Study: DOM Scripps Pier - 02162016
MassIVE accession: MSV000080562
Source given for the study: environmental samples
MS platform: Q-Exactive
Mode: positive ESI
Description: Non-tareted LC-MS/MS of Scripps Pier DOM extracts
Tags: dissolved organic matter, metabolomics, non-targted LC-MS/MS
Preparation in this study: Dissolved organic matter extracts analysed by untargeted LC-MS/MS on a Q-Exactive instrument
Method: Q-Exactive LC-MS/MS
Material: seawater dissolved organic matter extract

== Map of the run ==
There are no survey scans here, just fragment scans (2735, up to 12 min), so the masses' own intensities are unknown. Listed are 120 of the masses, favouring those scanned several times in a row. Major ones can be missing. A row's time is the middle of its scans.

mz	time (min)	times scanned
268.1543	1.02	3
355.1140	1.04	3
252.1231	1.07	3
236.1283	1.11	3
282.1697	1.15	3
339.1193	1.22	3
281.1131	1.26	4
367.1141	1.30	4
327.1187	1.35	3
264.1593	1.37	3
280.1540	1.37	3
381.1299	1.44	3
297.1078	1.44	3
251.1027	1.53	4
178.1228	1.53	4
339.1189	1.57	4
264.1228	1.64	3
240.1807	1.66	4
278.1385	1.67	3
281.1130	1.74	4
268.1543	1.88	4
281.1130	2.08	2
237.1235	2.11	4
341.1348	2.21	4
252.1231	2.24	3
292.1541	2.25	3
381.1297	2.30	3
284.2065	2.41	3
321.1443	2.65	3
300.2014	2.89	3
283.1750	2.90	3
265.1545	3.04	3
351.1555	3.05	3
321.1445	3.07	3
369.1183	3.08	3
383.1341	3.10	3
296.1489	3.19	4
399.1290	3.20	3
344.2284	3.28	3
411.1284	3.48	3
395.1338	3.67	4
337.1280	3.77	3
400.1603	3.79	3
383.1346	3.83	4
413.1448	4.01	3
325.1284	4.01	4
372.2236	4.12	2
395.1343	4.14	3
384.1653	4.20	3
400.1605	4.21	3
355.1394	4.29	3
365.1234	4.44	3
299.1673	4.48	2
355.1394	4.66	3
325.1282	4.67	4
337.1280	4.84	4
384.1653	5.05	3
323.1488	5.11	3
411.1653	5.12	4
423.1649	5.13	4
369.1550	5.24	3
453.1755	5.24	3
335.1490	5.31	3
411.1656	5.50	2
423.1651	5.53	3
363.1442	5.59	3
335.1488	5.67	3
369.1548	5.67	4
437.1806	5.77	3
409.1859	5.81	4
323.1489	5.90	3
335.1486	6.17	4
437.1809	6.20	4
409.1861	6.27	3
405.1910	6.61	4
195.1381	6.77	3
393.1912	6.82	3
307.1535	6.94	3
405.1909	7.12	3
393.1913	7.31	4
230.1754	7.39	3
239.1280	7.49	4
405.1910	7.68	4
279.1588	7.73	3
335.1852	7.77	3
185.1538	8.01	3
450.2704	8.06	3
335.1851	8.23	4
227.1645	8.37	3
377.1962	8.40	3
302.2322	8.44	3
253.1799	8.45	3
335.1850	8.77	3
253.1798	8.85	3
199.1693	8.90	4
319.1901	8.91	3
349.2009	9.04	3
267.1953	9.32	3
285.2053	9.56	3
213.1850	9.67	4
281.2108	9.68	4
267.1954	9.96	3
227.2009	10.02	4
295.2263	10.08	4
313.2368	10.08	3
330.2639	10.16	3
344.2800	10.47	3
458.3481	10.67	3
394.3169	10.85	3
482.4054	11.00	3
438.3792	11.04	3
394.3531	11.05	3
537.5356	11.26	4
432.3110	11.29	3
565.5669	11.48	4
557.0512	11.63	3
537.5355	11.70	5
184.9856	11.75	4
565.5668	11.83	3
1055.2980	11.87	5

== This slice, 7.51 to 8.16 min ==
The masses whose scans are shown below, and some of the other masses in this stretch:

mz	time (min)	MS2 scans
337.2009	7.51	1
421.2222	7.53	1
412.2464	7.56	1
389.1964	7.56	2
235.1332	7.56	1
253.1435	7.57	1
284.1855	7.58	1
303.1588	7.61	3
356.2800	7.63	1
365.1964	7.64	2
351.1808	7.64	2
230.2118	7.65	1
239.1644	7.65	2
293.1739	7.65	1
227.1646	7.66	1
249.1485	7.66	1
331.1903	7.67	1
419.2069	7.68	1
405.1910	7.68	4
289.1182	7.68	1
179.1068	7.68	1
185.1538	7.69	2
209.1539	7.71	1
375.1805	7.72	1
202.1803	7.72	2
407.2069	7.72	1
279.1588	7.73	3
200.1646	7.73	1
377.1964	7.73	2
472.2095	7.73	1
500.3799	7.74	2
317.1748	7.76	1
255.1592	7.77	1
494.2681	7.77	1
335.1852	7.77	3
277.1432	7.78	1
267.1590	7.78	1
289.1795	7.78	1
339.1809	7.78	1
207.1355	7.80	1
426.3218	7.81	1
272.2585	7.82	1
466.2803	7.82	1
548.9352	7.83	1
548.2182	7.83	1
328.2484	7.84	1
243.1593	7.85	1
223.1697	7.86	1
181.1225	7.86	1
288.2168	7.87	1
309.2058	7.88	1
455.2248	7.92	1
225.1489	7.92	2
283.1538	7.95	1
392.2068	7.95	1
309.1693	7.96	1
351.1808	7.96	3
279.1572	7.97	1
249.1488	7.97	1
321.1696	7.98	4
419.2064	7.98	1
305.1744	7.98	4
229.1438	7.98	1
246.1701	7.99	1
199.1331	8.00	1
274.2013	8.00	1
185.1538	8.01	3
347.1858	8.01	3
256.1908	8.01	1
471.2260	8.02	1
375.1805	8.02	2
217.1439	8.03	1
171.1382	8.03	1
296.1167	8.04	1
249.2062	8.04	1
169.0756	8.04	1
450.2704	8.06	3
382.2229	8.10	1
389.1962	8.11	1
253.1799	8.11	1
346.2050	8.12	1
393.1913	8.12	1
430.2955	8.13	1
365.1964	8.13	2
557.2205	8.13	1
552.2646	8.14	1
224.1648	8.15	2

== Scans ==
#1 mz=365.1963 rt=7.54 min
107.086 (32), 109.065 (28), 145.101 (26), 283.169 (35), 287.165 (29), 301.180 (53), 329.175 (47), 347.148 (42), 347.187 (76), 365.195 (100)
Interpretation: Likely formula C20H28O6 ([M+H]+, ion C20H29O6+). Estimated probability 0.83.
Peak assignments: m/z 107.086 C8H11+; m/z 109.065 C7H9O+; m/z 145.101 C11H13+; m/z 283.169 C19H23O2+; m/z 287.165 C18H23O3+; m/z 301.180 C19H25O3+; m/z 329.175 C20H25O4+; m/z 347.187 C20H27O5+; m/z 365.195 C20H29O6+ precursor

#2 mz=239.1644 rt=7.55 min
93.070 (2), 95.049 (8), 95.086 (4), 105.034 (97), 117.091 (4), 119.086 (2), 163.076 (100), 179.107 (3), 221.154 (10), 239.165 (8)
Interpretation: Likely formula C14H22O3 ([M+H]+, ion C14H23O3+). Estimated probability 0.84.
Peak assignments: m/z 95.049 C6H7O+; m/z 105.034 C7H5O+; m/z 117.091 C6H13O2+; m/z 221.154 C14H21O2+; m/z 239.165 C14H23O3+ precursor

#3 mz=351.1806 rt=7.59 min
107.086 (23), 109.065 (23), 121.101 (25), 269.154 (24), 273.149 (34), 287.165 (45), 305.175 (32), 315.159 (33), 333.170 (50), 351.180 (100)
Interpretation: Likely formula C19H26O6 ([M+H]+, ion C19H27O6+). Estimated probability 0.86.
Peak assignments: m/z 107.086 C8H11+; m/z 109.065 C7H9O+; m/z 121.101 C9H13+; m/z 269.154 C18H21O2+; m/z 273.149 C17H21O3+; m/z 287.165 C18H23O3+; m/z 305.175 C18H25O4+; m/z 315.159 C19H23O4+; m/z 333.170 C19H25O5+; m/z 351.180 C19H27O6+ precursor

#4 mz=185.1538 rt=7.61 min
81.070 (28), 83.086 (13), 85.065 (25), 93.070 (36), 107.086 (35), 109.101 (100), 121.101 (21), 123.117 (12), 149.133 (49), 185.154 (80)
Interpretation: The ion is C11H21O2+. Estimated probability 1.00.
Peak assignments: m/z 81.070 C6H9+; m/z 83.086 C6H11+; m/z 85.065 C5H9O+; m/z 93.070 C7H9+; m/z 107.086 C8H11+; m/z 109.101 C8H13+; m/z 121.101 C9H13+; m/z 123.117 C9H15+; m/z 149.133 C11H17+; m/z 185.154 C11H21O2+ precursor

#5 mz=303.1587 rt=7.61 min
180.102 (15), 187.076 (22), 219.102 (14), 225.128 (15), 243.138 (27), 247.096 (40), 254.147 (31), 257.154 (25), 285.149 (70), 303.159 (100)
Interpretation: The ion is C18H23O4+. Estimated probability 1.00.
Peak assignments: m/z 187.076 C12H11O2+; m/z 219.102 C13H15O3+; m/z 225.128 C16H17O+; m/z 243.138 C16H19O2+; m/z 247.096 C14H15O4+; m/z 257.154 C17H21O2+; m/z 285.149 C18H21O3+; m/z 303.159 C18H23O4+ precursor

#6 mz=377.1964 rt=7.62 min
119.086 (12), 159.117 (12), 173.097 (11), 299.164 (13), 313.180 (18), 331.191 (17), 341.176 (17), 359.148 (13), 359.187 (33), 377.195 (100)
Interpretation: Likely formula C21H28O6 ([M+H]+, ion C21H29O6+). Estimated probability 0.93.
Peak assignments: m/z 119.086 C9H11+; m/z 159.117 C12H15+; m/z 173.097 C12H13O+; m/z 299.164 C19H23O3+; m/z 313.180 C20H25O3+; m/z 331.191 C20H27O4+; m/z 341.176 C21H25O4+; m/z 359.187 C21H27O5+; m/z 377.195 C21H29O6+ precursor

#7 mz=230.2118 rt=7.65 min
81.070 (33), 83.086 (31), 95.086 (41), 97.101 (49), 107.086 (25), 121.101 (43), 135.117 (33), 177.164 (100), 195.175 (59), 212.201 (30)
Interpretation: The ion is C13H28NO2+. Estimated probability 0.99. Likely class: Fatty Acyls.
Peak assignments: m/z 81.070 C6H9+; m/z 83.086 C6H11+; m/z 95.086 C7H11+; m/z 97.101 C7H13+; m/z 107.086 C8H11+; m/z 121.101 C9H13+; m/z 135.117 C10H15+; m/z 177.164 C13H21+; m/z 195.175 C13H23O+; m/z 212.201 C13H26NO+

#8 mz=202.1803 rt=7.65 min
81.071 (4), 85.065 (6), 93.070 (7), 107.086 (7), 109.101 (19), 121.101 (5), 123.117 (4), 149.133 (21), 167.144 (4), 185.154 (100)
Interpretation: The ion is C11H24NO2+. Estimated probability 1.00.
Peak assignments: m/z 81.071 C6H9+; m/z 85.065 C5H9O+; m/z 93.070 C7H9+; m/z 107.086 C8H11+; m/z 109.101 C8H13+; m/z 121.101 C9H13+; m/z 149.133 C11H17+; m/z 167.144 C11H19O+; m/z 185.154 C11H21O2+

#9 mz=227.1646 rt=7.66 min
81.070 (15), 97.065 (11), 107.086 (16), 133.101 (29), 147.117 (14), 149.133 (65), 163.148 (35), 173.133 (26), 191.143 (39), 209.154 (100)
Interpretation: The ion is C13H23O3+. Estimated probability 1.00.
Peak assignments: m/z 81.070 C6H9+; m/z 97.065 C6H9O+; m/z 107.086 C8H11+; m/z 133.101 C10H13+; m/z 147.117 C11H15+; m/z 149.133 C11H17+; m/z 163.148 C12H19+; m/z 173.133 C13H17+; m/z 191.143 C13H19O+; m/z 209.154 C13H21O2+

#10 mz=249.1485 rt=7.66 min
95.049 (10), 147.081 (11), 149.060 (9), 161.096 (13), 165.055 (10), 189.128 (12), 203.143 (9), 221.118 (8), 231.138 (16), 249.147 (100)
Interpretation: Tentative: parthenolide (C15H20O3, [M+H]+), O1C2C3OC(=O)C(=C)C3CCC(C)=CCCC12C, or a close isomer. Could also be Terrecyclic Acid (C=C1C(=O)CC2C3CCC(C(=O)O)C12CC3(C)C). Class: Prenol lipids.
Peak assignments: m/z 147.081 C10H11O+; m/z 161.096 C11H13O+; m/z 189.128 C13H17O+; m/z 203.143 C14H19O+; m/z 231.138 C15H19O2+; m/z 249.147 C15H21O3+ precursor

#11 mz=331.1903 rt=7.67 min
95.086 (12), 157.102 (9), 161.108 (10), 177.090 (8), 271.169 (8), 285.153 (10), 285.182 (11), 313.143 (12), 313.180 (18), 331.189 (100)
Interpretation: The ion is C20H27O4+. Estimated probability 1.00.
Peak assignments: m/z 95.086 C7H11+; m/z 157.102 C12H13+; m/z 271.169 C18H23O2+; m/z 313.180 C20H25O3+; m/z 331.189 C20H27O4+ precursor

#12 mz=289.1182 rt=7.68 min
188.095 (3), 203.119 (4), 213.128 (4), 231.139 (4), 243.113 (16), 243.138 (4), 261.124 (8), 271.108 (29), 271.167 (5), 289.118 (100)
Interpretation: Likely formula C15H16N2O4 ([M+H]+, ion C15H17N2O4+). Estimated probability 0.95.
Peak assignments: m/z 188.095 C11H12N2O+•; m/z 203.119 C12H15N2O+; m/z 243.113 C14H15N2O2+; m/z 261.124 C14H17N2O3+; m/z 271.108 C15H15N2O3+; m/z 289.118 C15H17N2O4+ precursor

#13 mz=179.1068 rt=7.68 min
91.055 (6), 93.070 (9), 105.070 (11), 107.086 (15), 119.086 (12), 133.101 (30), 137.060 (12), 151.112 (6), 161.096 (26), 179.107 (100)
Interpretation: The ion is C11H15O2+. Estimated probability 1.00.
Peak assignments: m/z 91.055 C7H7+; m/z 93.070 C7H9+; m/z 105.070 C8H9+; m/z 107.086 C8H11+; m/z 119.086 C9H11+; m/z 133.101 C10H13+; m/z 137.060 C8H9O2+; m/z 151.112 C10H15O+; m/z 161.096 C11H13O+; m/z 179.107 C11H15O2+ precursor

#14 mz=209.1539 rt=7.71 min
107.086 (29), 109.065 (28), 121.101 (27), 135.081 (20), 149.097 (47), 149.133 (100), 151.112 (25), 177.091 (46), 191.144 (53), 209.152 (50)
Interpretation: The ion is C13H21O2+. Estimated probability 1.00.
Peak assignments: m/z 107.086 C8H11+; m/z 109.065 C7H9O+; m/z 121.101 C9H13+; m/z 135.081 C9H11O+; m/z 149.097 C10H13O+; m/z 149.133 C11H17+; m/z 151.112 C10H15O+; m/z 191.144 C13H19O+; m/z 209.152 C13H21O2+ precursor

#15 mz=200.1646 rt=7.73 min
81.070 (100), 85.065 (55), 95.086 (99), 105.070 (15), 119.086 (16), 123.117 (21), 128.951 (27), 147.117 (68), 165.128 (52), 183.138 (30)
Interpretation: The ion is C11H22NO2+. Estimated probability 0.96.
Peak assignments: m/z 81.070 C6H9+; m/z 85.065 C5H9O+; m/z 95.086 C7H11+; m/z 105.070 C8H9+; m/z 119.086 C9H11+; m/z 123.117 C9H15+; m/z 147.117 C11H15+; m/z 165.128 C11H17O+; m/z 183.138 C11H19O2+

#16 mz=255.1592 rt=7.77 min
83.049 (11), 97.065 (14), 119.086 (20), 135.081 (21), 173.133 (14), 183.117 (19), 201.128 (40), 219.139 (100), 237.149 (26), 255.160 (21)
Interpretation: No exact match. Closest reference: 5,8-Dihydroxy-3,5,8-trimethyl-4a,5,6,7,7a,8,9,9a-octahydroazuleno[6,5-b]furan-2(4H)-one, CC1=C2CC3C(CCC3(C)O)C(C)(O)CC2OC1=O ([M+H]+ 267.1591), shifted by -12.0000 (-C). 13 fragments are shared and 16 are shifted. Formula C14H22O4, [M+H]+. The link is tentative.
Peak assignments: m/z 97.065 C6H9O+; m/z 119.086 C9H11+; m/z 135.081 C9H11O+; m/z 173.133 C13H17+; m/z 183.117 C14H15+; m/z 201.128 C14H17O+; m/z 219.139 C14H19O2+; m/z 237.149 C14H21O3+; m/z 255.160 C14H23O4+ precursor

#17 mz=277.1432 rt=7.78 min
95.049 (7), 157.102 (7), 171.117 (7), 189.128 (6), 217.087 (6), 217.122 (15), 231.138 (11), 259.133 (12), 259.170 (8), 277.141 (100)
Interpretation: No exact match. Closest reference: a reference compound, CC(C(=O)O)=C1CCC2(C)CCC(=O)C(C)C2C1=O ([M+H]+ 265.1434), shifted by +12.0000 (+C). (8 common, 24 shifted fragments) Likely C16H20O4, observed as [M+H]+. The formula is firmer than the structure.
Peak assignments: m/z 95.049 C6H7O+; m/z 157.102 C12H13+; m/z 171.117 C13H15+; m/z 189.128 C13H17O+; m/z 217.122 C14H17O2+; m/z 231.138 C15H19O2+; m/z 259.133 C16H19O3+; m/z 277.141 C16H21O4+ precursor

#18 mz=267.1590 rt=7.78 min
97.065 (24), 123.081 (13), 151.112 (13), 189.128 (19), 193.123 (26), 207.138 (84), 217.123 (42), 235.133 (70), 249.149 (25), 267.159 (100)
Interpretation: The ion is C15H23O4+. Estimated probability 1.00.
Peak assignments: m/z 97.065 C6H9O+; m/z 123.081 C8H11O+; m/z 151.112 C10H15O+; m/z 189.128 C13H17O+; m/z 193.123 C12H17O2+; m/z 207.138 C13H19O2+; m/z 217.123 C14H17O2+; m/z 235.133 C14H19O3+; m/z 249.149 C15H21O3+; m/z 267.159 C15H23O4+ precursor

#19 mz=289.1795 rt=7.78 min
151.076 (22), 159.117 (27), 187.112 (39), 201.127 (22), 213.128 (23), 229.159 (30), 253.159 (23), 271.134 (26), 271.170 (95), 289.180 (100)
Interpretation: The ion is C18H25O3+. Estimated probability 1.00.
Peak assignments: m/z 151.076 C9H11O2+; m/z 159.117 C12H15+; m/z 187.112 C13H15O+; m/z 201.127 C14H17O+; m/z 213.128 C15H17O+; m/z 229.159 C16H21O+; m/z 253.159 C18H21O+; m/z 271.170 C18H23O2+; m/z 289.180 C18H25O3+ precursor

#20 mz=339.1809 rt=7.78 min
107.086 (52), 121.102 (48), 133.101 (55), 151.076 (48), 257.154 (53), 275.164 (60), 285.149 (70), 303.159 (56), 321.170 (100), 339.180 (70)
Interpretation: The ion is C18H27O6+. Estimated probability 1.00.
Peak assignments: m/z 107.086 C8H11+; m/z 121.102 C9H13+; m/z 133.101 C10H13+; m/z 151.076 C9H11O2+; m/z 257.154 C17H21O2+; m/z 275.164 C17H23O3+; m/z 285.149 C18H21O3+; m/z 303.159 C18H23O4+; m/z 321.170 C18H25O5+; m/z 339.180 C18H27O6+ precursor

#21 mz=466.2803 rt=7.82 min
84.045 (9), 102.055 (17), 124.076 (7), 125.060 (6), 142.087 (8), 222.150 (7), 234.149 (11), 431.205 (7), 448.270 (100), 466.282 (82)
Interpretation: The ion is C25H40NO7+. Estimated probability 1.00.
Peak assignments: m/z 84.045 C4H6NO+; m/z 102.055 C4H8NO2+; m/z 124.076 C7H10NO+; m/z 125.060 C7H9O2+; m/z 142.087 C7H12NO2+; m/z 222.150 C13H20NO2+; m/z 234.149 C14H20NO2+; m/z 448.270 C25H38NO6+; m/z 466.282 C25H40NO7+ precursor

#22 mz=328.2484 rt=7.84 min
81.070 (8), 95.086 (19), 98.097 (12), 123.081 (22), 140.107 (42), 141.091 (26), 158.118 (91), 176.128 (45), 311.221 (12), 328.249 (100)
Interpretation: C18H33NO4, [M+H]+: O=C1CC(O)C(CC(C)C)NC(=O)CCCCCCCC(C)O1 or an isomer (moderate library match).
Peak assignments: m/z 123.081 C8H11O+; m/z 140.107 C8H14NO+; m/z 158.118 C8H16NO2+; m/z 176.128 C8H18NO3+; m/z 328.249 C18H34NO4+ precursor

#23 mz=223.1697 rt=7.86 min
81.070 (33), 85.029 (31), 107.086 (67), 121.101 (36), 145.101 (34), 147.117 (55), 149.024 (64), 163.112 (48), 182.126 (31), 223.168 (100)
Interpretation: The ion is C14H23O2+. Estimated probability 1.00.
Peak assignments: m/z 81.070 C6H9+; m/z 85.029 C4H5O2+; m/z 107.086 C8H11+; m/z 121.101 C9H13+; m/z 145.101 C11H13+; m/z 147.117 C11H15+; m/z 163.112 C11H15O+; m/z 223.168 C14H23O2+ precursor

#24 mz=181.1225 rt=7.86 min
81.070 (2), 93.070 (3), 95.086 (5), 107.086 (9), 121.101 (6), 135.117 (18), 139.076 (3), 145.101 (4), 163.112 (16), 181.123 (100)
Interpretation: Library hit: Dihydroactinidiolide; C11H16O2; [M+H]+; CC1(C)CCCC2(C)OC(=O)C=C12. (Organoheterocyclic compounds > Benzofurans).
Peak assignments: m/z 81.070 C6H9+; m/z 93.070 C7H9+; m/z 95.086 C7H11+; m/z 107.086 C8H11+; m/z 121.101 C9H13+; m/z 135.117 C10H15+; m/z 139.076 C8H11O2+; m/z 145.101 C11H13+; m/z 163.112 C11H15O+; m/z 181.123 C11H17O2+ precursor

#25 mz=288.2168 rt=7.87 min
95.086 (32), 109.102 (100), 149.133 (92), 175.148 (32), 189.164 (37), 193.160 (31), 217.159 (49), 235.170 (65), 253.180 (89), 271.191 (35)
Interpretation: Likely formula C15H26O4 ([M+NH4]+, ion C15H30NO4+). Estimated probability 0.94.
Peak assignments: m/z 95.086 C7H11+; m/z 109.102 C8H13+; m/z 149.133 C11H17+; m/z 175.148 C13H19+; m/z 189.164 C14H21+; m/z 193.160 C13H21O+; m/z 217.159 C15H21O+; m/z 235.170 C15H23O2+; m/z 253.180 C15H25O3+; m/z 271.191 C15H27O4+

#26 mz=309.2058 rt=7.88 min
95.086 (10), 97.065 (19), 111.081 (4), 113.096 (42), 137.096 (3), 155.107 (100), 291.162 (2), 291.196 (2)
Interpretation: The ion is C18H29O4+. Estimated probability 0.99. Likely class: Organooxygen compounds.
Peak assignments: m/z 95.086 C7H11+; m/z 97.065 C6H9O+; m/z 113.096 C7H13O+; m/z 155.107 C9H15O2+

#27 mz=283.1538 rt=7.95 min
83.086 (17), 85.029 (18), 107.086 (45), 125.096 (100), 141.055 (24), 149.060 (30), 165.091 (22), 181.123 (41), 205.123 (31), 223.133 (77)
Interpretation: The ion is C15H23O5+. Estimated probability 1.00.
Peak assignments: m/z 83.086 C6H11+; m/z 85.029 C4H5O2+; m/z 107.086 C8H11+; m/z 125.096 C8H13O+; m/z 141.055 C7H9O3+; m/z 149.060 C9H9O2+; m/z 165.091 C10H13O2+; m/z 181.123 C11H17O2+; m/z 205.123 C13H17O2+; m/z 223.133 C13H19O3+

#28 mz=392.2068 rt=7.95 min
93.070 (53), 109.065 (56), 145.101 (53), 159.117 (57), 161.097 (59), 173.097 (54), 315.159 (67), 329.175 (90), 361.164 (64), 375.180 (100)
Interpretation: Likely formula C21H26O6 ([M+NH4]+, ion C21H30NO6+). Estimated probability 0.99.
Peak assignments: m/z 93.070 C7H9+; m/z 109.065 C7H9O+; m/z 145.101 C11H13+; m/z 159.117 C12H15+; m/z 161.097 C11H13O+; m/z 173.097 C12H13O+; m/z 315.159 C19H23O4+; m/z 329.175 C20H25O4+; m/z 361.164 C20H25O6+; m/z 375.180 C21H27O6+

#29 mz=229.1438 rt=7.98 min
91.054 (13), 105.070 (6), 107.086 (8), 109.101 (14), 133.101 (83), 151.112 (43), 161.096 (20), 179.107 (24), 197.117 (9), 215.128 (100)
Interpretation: Likely formula C12H20O4 ([M+H]+, ion C12H21O4+). Estimated probability 0.99.
Peak assignments: m/z 91.054 C7H7+; m/z 105.070 C8H9+; m/z 107.086 C8H11+; m/z 109.101 C8H13+; m/z 133.101 C10H13+; m/z 151.112 C10H15O+; m/z 161.096 C11H13O+; m/z 179.107 C11H15O2+; m/z 197.117 C11H17O3+; m/z 215.128 C11H19O4+

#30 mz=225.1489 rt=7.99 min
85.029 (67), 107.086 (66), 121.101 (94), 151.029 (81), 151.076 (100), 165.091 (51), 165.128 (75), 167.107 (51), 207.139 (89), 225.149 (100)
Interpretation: The ion is C13H21O3+. Estimated probability 1.00.
Peak assignments: m/z 85.029 C4H5O2+; m/z 107.086 C8H11+; m/z 121.101 C9H13+; m/z 151.076 C9H11O2+; m/z 165.091 C10H13O2+; m/z 165.128 C11H17O+; m/z 167.107 C10H15O2+; m/z 207.139 C13H19O2+; m/z 225.149 C13H21O3+ precursor

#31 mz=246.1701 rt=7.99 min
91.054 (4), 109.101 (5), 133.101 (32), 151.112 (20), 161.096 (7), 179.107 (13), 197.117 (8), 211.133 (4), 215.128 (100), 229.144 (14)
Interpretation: Appears at about the same time as scan 29, and together they fit one molecule, C12H20O4, as [M+H]+ there and [M+NH4]+ here. The ion is then C12H24NO4+.
Peak assignments: m/z 109.101 C8H13+; m/z 133.101 C10H13+; m/z 151.112 C10H15O+; m/z 161.096 C11H13O+; m/z 179.107 C11H15O2+; m/z 197.117 C11H17O3+; m/z 211.133 C12H19O3+; m/z 215.128 C11H19O4+; m/z 229.144 C12H21O4+

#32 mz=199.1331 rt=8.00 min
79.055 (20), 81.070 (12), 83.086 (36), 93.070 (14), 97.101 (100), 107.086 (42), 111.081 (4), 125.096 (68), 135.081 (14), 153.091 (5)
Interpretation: The ion is C11H19O3+. Estimated probability 1.00.
Peak assignments: m/z 79.055 C6H7+; m/z 81.070 C6H9+; m/z 83.086 C6H11+; m/z 93.070 C7H9+; m/z 97.101 C7H13+; m/z 107.086 C8H11+; m/z 111.081 C7H11O+; m/z 125.096 C8H13O+; m/z 135.081 C9H11O+; m/z 153.091 C9H13O2+

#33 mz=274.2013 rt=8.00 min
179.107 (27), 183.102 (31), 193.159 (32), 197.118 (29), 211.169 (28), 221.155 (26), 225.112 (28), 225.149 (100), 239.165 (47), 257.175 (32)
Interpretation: Likely formula C14H24O4 ([M+NH4]+, ion C14H28NO4+). Estimated probability 0.94.
Peak assignments: m/z 179.107 C11H15O2+; m/z 193.159 C13H21O+; m/z 197.118 C11H17O3+; m/z 211.169 C13H23O2+; m/z 221.155 C14H21O2+; m/z 225.149 C13H21O3+; m/z 239.165 C14H23O3+; m/z 257.175 C14H25O4+

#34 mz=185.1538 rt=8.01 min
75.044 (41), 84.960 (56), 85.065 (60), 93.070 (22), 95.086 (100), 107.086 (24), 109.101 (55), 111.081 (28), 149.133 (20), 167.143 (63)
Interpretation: Likely formula C11H20O2 ([M+H]+, ion C11H21O2+). Estimated probability 0.90.
Peak assignments: m/z 75.044 C3H7O2+; m/z 85.065 C5H9O+; m/z 93.070 C7H9+; m/z 95.086 C7H11+; m/z 107.086 C8H11+; m/z 109.101 C8H13+; m/z 111.081 C7H11O+; m/z 149.133 C11H17+; m/z 167.143 C11H19O+

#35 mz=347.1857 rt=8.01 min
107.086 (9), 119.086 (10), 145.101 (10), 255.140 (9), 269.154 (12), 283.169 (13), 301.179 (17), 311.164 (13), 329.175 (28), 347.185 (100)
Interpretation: The ion is C20H27O5+. Estimated probability 1.00.
Peak assignments: m/z 107.086 C8H11+; m/z 119.086 C9H11+; m/z 145.101 C11H13+; m/z 269.154 C18H21O2+; m/z 283.169 C19H23O2+; m/z 301.179 C19H25O3+; m/z 311.164 C20H23O3+; m/z 329.175 C20H25O4+; m/z 347.185 C20H27O5+ precursor

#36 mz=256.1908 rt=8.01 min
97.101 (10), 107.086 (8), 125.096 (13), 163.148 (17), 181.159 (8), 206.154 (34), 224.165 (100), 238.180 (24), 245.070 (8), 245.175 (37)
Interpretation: The ion is C14H26NO3+. Estimated probability 0.99.
Peak assignments: m/z 97.101 C7H13+; m/z 107.086 C8H11+; m/z 125.096 C8H13O+; m/z 163.148 C12H19+; m/z 181.159 C12H21O+; m/z 206.154 C13H20NO+; m/z 224.165 C13H22NO2+; m/z 238.180 C14H24NO2+

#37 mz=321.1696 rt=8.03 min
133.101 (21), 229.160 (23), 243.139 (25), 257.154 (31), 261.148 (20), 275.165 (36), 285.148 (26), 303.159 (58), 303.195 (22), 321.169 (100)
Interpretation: Likely formula C18H24O5 ([M+H]+, ion C18H25O5+). Estimated probability 0.88.
Peak assignments: m/z 133.101 C10H13+; m/z 229.160 C16H21O+; m/z 243.139 C16H19O2+; m/z 257.154 C17H21O2+; m/z 261.148 C16H21O3+; m/z 275.165 C17H23O3+; m/z 285.148 C18H21O3+; m/z 303.159 C18H23O4+; m/z 321.169 C18H25O5+ precursor

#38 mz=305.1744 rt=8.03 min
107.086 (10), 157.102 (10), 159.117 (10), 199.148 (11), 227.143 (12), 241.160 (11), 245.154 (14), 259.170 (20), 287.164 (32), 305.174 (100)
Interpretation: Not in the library, but it fragments like parthenolide (C=C1C(=O)OC2C1CCC(C)=CCCC1(C)OC21) offset by +56.0262 = +C3H4O. 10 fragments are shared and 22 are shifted. So [M+H]+ of C18H24O4. Treat the relationship as a lead only.
Peak assignments: m/z 107.086 C8H11+; m/z 157.102 C12H13+; m/z 159.117 C12H15+; m/z 227.143 C16H19O+; m/z 241.160 C17H21O+; m/z 245.154 C16H21O2+; m/z 259.170 C17H23O2+; m/z 287.164 C18H23O3+; m/z 305.174 C18H25O4+ precursor

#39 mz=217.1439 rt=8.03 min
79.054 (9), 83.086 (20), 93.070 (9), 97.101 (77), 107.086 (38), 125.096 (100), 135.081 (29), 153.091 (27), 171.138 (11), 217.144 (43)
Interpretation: [M+H]+ of C11H20O4; a weak lead is azelaic acid monoethyl ester, CCOC(=O)CCCCCCCC(=O)O or something close to it. Estimated probability 0.51.
Peak assignments: m/z 79.054 C6H7+; m/z 83.086 C6H11+; m/z 93.070 C7H9+; m/z 97.101 C7H13+; m/z 107.086 C8H11+; m/z 125.096 C8H13O+; m/z 135.081 C9H11O+; m/z 153.091 C9H13O2+; m/z 171.138 C10H19O2+; m/z 217.144 C11H21O4+ precursor
Candidates for C11H20O4 [M+H]+, with the chance of each: azelaic acid monoethyl ester, CCOC(=O)CCCCCCCC(=O)O 46%; Undecanedioic acid, O=C(O)CCCCCCCCCC(=O)O 3%; other 51%

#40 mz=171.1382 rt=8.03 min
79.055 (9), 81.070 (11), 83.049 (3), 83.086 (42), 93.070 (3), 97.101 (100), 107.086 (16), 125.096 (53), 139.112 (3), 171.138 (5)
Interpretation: The ion is C10H19O2+. Estimated probability 1.00. Likely class: Fatty Acyls. Possibly formed in the source.
Peak assignments: m/z 79.055 C6H7+; m/z 81.070 C6H9+; m/z 83.086 C6H11+; m/z 97.101 C7H13+; m/z 107.086 C8H11+; m/z 125.096 C8H13O+; m/z 171.138 C10H19O2+ precursor

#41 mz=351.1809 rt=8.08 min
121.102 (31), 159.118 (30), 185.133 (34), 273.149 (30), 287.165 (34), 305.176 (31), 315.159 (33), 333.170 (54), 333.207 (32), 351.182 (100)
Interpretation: Likely formula C19H26O6 ([M+H]+, ion C19H27O6+). Estimated probability 0.89.
Peak assignments: m/z 121.102 C9H13+; m/z 159.118 C12H15+; m/z 185.133 C14H17+; m/z 273.149 C17H21O3+; m/z 287.165 C18H23O3+; m/z 305.176 C18H25O4+; m/z 315.159 C19H23O4+; m/z 333.170 C19H25O5+; m/z 351.182 C19H27O6+ precursor

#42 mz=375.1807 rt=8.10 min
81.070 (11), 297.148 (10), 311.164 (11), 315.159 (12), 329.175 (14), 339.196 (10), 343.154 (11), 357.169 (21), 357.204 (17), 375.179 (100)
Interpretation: Comes out with scan 28, and together they fit one molecule, C21H26O6, as [M+NH4]+ there and [M+H]+ here. The ion is then C21H27O6+.
Peak assignments: m/z 81.070 C6H9+; m/z 297.148 C19H21O3+; m/z 311.164 C20H23O3+; m/z 315.159 C19H23O4+; m/z 329.175 C20H25O4+; m/z 343.154 C20H23O5+; m/z 357.169 C21H25O5+; m/z 375.179 C21H27O6+ precursor

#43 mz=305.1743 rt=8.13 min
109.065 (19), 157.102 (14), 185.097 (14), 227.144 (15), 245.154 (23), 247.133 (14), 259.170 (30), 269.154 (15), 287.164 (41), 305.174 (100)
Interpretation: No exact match. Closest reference: parthenolide, C=C1C(=O)OC2C1CCC(C)=CCCC1(C)OC21 ([M+H]+ 249.1485), shifted by +56.0262 (+C3H4O). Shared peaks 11, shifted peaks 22. Ion C18H25O4+, neutral C18H24O4. The link is tentative.
Peak assignments: m/z 109.065 C7H9O+; m/z 157.102 C12H13+; m/z 185.097 C13H13O+; m/z 227.144 C16H19O+; m/z 245.154 C16H21O2+; m/z 247.133 C15H19O3+; m/z 259.170 C17H23O2+; m/z 269.154 C18H21O2+; m/z 287.164 C18H23O3+; m/z 305.174 C18H25O4+ precursor

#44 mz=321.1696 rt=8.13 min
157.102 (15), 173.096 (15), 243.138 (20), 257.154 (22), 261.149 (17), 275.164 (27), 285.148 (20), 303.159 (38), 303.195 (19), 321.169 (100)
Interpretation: Likely formula C18H24O5 ([M+H]+, ion C18H25O5+). Estimated probability 0.88.
Peak assignments: m/z 157.102 C12H13+; m/z 173.096 C12H13O+; m/z 243.138 C16H19O2+; m/z 257.154 C17H21O2+; m/z 261.149 C16H21O3+; m/z 275.164 C17H23O3+; m/z 285.148 C18H21O3+; m/z 303.159 C18H23O4+; m/z 321.169 C18H25O5+ precursor

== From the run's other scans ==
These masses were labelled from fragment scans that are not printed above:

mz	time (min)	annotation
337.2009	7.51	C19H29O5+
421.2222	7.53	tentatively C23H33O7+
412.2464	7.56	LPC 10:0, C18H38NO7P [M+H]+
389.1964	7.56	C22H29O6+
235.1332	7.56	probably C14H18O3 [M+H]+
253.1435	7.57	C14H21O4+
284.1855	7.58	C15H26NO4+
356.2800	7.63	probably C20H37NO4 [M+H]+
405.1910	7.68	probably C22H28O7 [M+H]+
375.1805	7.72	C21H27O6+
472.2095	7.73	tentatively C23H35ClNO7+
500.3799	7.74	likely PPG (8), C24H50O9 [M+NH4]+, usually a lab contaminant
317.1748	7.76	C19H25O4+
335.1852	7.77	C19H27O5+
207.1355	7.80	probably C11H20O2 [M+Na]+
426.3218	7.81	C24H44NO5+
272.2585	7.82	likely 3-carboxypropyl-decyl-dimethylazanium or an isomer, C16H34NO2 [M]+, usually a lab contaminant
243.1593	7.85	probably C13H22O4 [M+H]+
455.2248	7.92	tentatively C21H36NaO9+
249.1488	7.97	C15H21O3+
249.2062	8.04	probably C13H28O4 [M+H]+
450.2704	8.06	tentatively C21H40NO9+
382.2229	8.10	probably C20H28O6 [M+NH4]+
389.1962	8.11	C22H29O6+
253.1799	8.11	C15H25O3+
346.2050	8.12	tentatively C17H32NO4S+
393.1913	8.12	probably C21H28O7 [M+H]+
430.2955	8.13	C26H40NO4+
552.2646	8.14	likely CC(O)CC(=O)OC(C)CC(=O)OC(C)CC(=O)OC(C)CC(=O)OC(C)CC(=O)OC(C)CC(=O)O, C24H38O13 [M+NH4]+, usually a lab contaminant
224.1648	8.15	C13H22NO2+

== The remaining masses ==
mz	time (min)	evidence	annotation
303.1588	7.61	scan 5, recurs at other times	C18H23O4+ (perhaps background, or a peak's tail)
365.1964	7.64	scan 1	probably C20H28O6 [M+H]+
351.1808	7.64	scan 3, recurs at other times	probably C19H26O6 [M+H]+ (perhaps background, or a peak's tail)
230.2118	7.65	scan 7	C13H28NO2+
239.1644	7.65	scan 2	probably C14H22O3 [M+H]+
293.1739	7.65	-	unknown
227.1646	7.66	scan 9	C13H23O3+
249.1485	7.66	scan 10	tentatively parthenolide or an isomer, C15H20O3 [M+H]+
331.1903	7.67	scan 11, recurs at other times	C20H27O4+ (perhaps background, or a peak's tail)
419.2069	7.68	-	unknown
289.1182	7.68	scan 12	probably C15H16N2O4 [M+H]+
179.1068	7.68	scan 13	C11H15O2+
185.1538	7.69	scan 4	C11H21O2+
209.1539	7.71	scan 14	C13H21O2+
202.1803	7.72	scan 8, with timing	probably [M+NH4]+ of the molecule that gives 207.1355 (C11H20O2)
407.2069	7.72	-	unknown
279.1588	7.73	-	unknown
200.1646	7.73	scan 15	C11H22NO2+
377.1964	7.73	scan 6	probably C21H28O6 [M+H]+
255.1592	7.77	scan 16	probably C14H22O4 [M+H]+
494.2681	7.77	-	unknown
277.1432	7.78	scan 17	probably C16H20O4 [M+H]+
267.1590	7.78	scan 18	C15H23O4+
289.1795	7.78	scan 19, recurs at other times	C18H25O3+ (perhaps background, or a peak's tail)
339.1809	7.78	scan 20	C18H27O6+
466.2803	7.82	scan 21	C25H40NO7+
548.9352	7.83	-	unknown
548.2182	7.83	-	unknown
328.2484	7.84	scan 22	tentatively CC(C)CC1NC(=O)CCCCCCCC(C)OC(=O)CC1O or an isomer, C18H33NO4 [M+H]+
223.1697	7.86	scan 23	C14H23O2+
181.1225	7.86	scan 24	putatively Dihydroactinidiolide, C11H16O2 [M+H]+
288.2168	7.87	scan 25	probably C15H26O4 [M+NH4]+
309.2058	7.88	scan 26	C18H29O4+
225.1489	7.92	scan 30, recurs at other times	C13H21O3+ (perhaps background, or a peak's tail)
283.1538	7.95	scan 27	C15H23O5+
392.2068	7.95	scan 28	probably C21H26O6 [M+NH4]+
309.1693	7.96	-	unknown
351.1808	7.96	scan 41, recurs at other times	probably C19H26O6 [M+H]+ (perhaps background, or a peak's tail)
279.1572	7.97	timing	probably [M+Na]+ of the molecule that gives 274.2013 (C14H24O4)
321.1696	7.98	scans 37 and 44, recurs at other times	probably C18H24O5 [M+H]+ (perhaps background, or a peak's tail)
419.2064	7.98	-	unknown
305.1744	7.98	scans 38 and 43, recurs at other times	probably C18H24O4 [M+H]+ (perhaps background, or a peak's tail)
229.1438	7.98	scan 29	probably C12H20O4 [M+H]+
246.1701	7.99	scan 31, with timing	probably [M+NH4]+ of the molecule that gives 229.1438 (C12H20O4)
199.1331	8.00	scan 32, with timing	probably [M+H-H2O]+ of the molecule that gives 217.1439 (tentatively azelaic acid monoethyl ester or an isomer)
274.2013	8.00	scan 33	probably C14H24O4 [M+NH4]+
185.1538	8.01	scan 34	probably C11H20O2 [M+H]+
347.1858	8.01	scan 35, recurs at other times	C20H27O5+ (perhaps background, or a peak's tail)
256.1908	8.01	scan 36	C14H26NO3+
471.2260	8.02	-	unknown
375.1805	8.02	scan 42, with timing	probably [M+H]+ of the molecule that gives 392.2068 (C21H26O6)
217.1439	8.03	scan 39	tentatively azelaic acid monoethyl ester or an isomer, C11H20O4 [M+H]+
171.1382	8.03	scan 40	C10H19O2+
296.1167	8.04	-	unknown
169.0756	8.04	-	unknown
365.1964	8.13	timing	probably [M+H]+ of the molecule that gives 382.2229 (C20H28O6)
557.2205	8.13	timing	probably [M+Na]+ of the molecule that gives 552.2646 (C24H38O13), usually a lab contaminant

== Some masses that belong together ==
- At 7.80 min, 2 masses probably come from one molecule, C11H20O2: 207.1355 [M+Na]+ and 202.1803 [M+NH4]+.
- At 7.95 min, 2 masses probably come from one molecule, C21H26O6: 392.2068 [M+NH4]+ and 375.1805 [M+H]+.
- At 7.98 min, 2 masses probably come from one molecule, C12H20O4: 229.1438 [M+H]+ and 246.1701 [M+NH4]+.
- At 8.00 min, 2 masses probably come from one molecule, C14H24O4: 274.2013 [M+NH4]+ and 279.1572 [M+Na]+.
- At 8.03 min, 2 masses probably come from one molecule, tentatively azelaic acid monoethyl ester or an isomer (C11H20O4): 217.1439 [M+H]+ and 199.1331 [M+H-H2O]+.
- At 8.10 min, 2 masses probably come from one molecule, C20H28O6: 382.2229 [M+NH4]+ and 365.1964 [M+H]+.
- At 8.14 min, 2 masses probably come from one molecule, likely CC(O)CC(=O)OC(C)CC(=O)OC(C)CC(=O)OC(C)CC(=O)OC(C)CC(=O)OC(C)CC(=O)O (C24H38O13), usually a lab contaminant: 552.2646 [M+NH4]+ and 557.2205 [M+Na]+.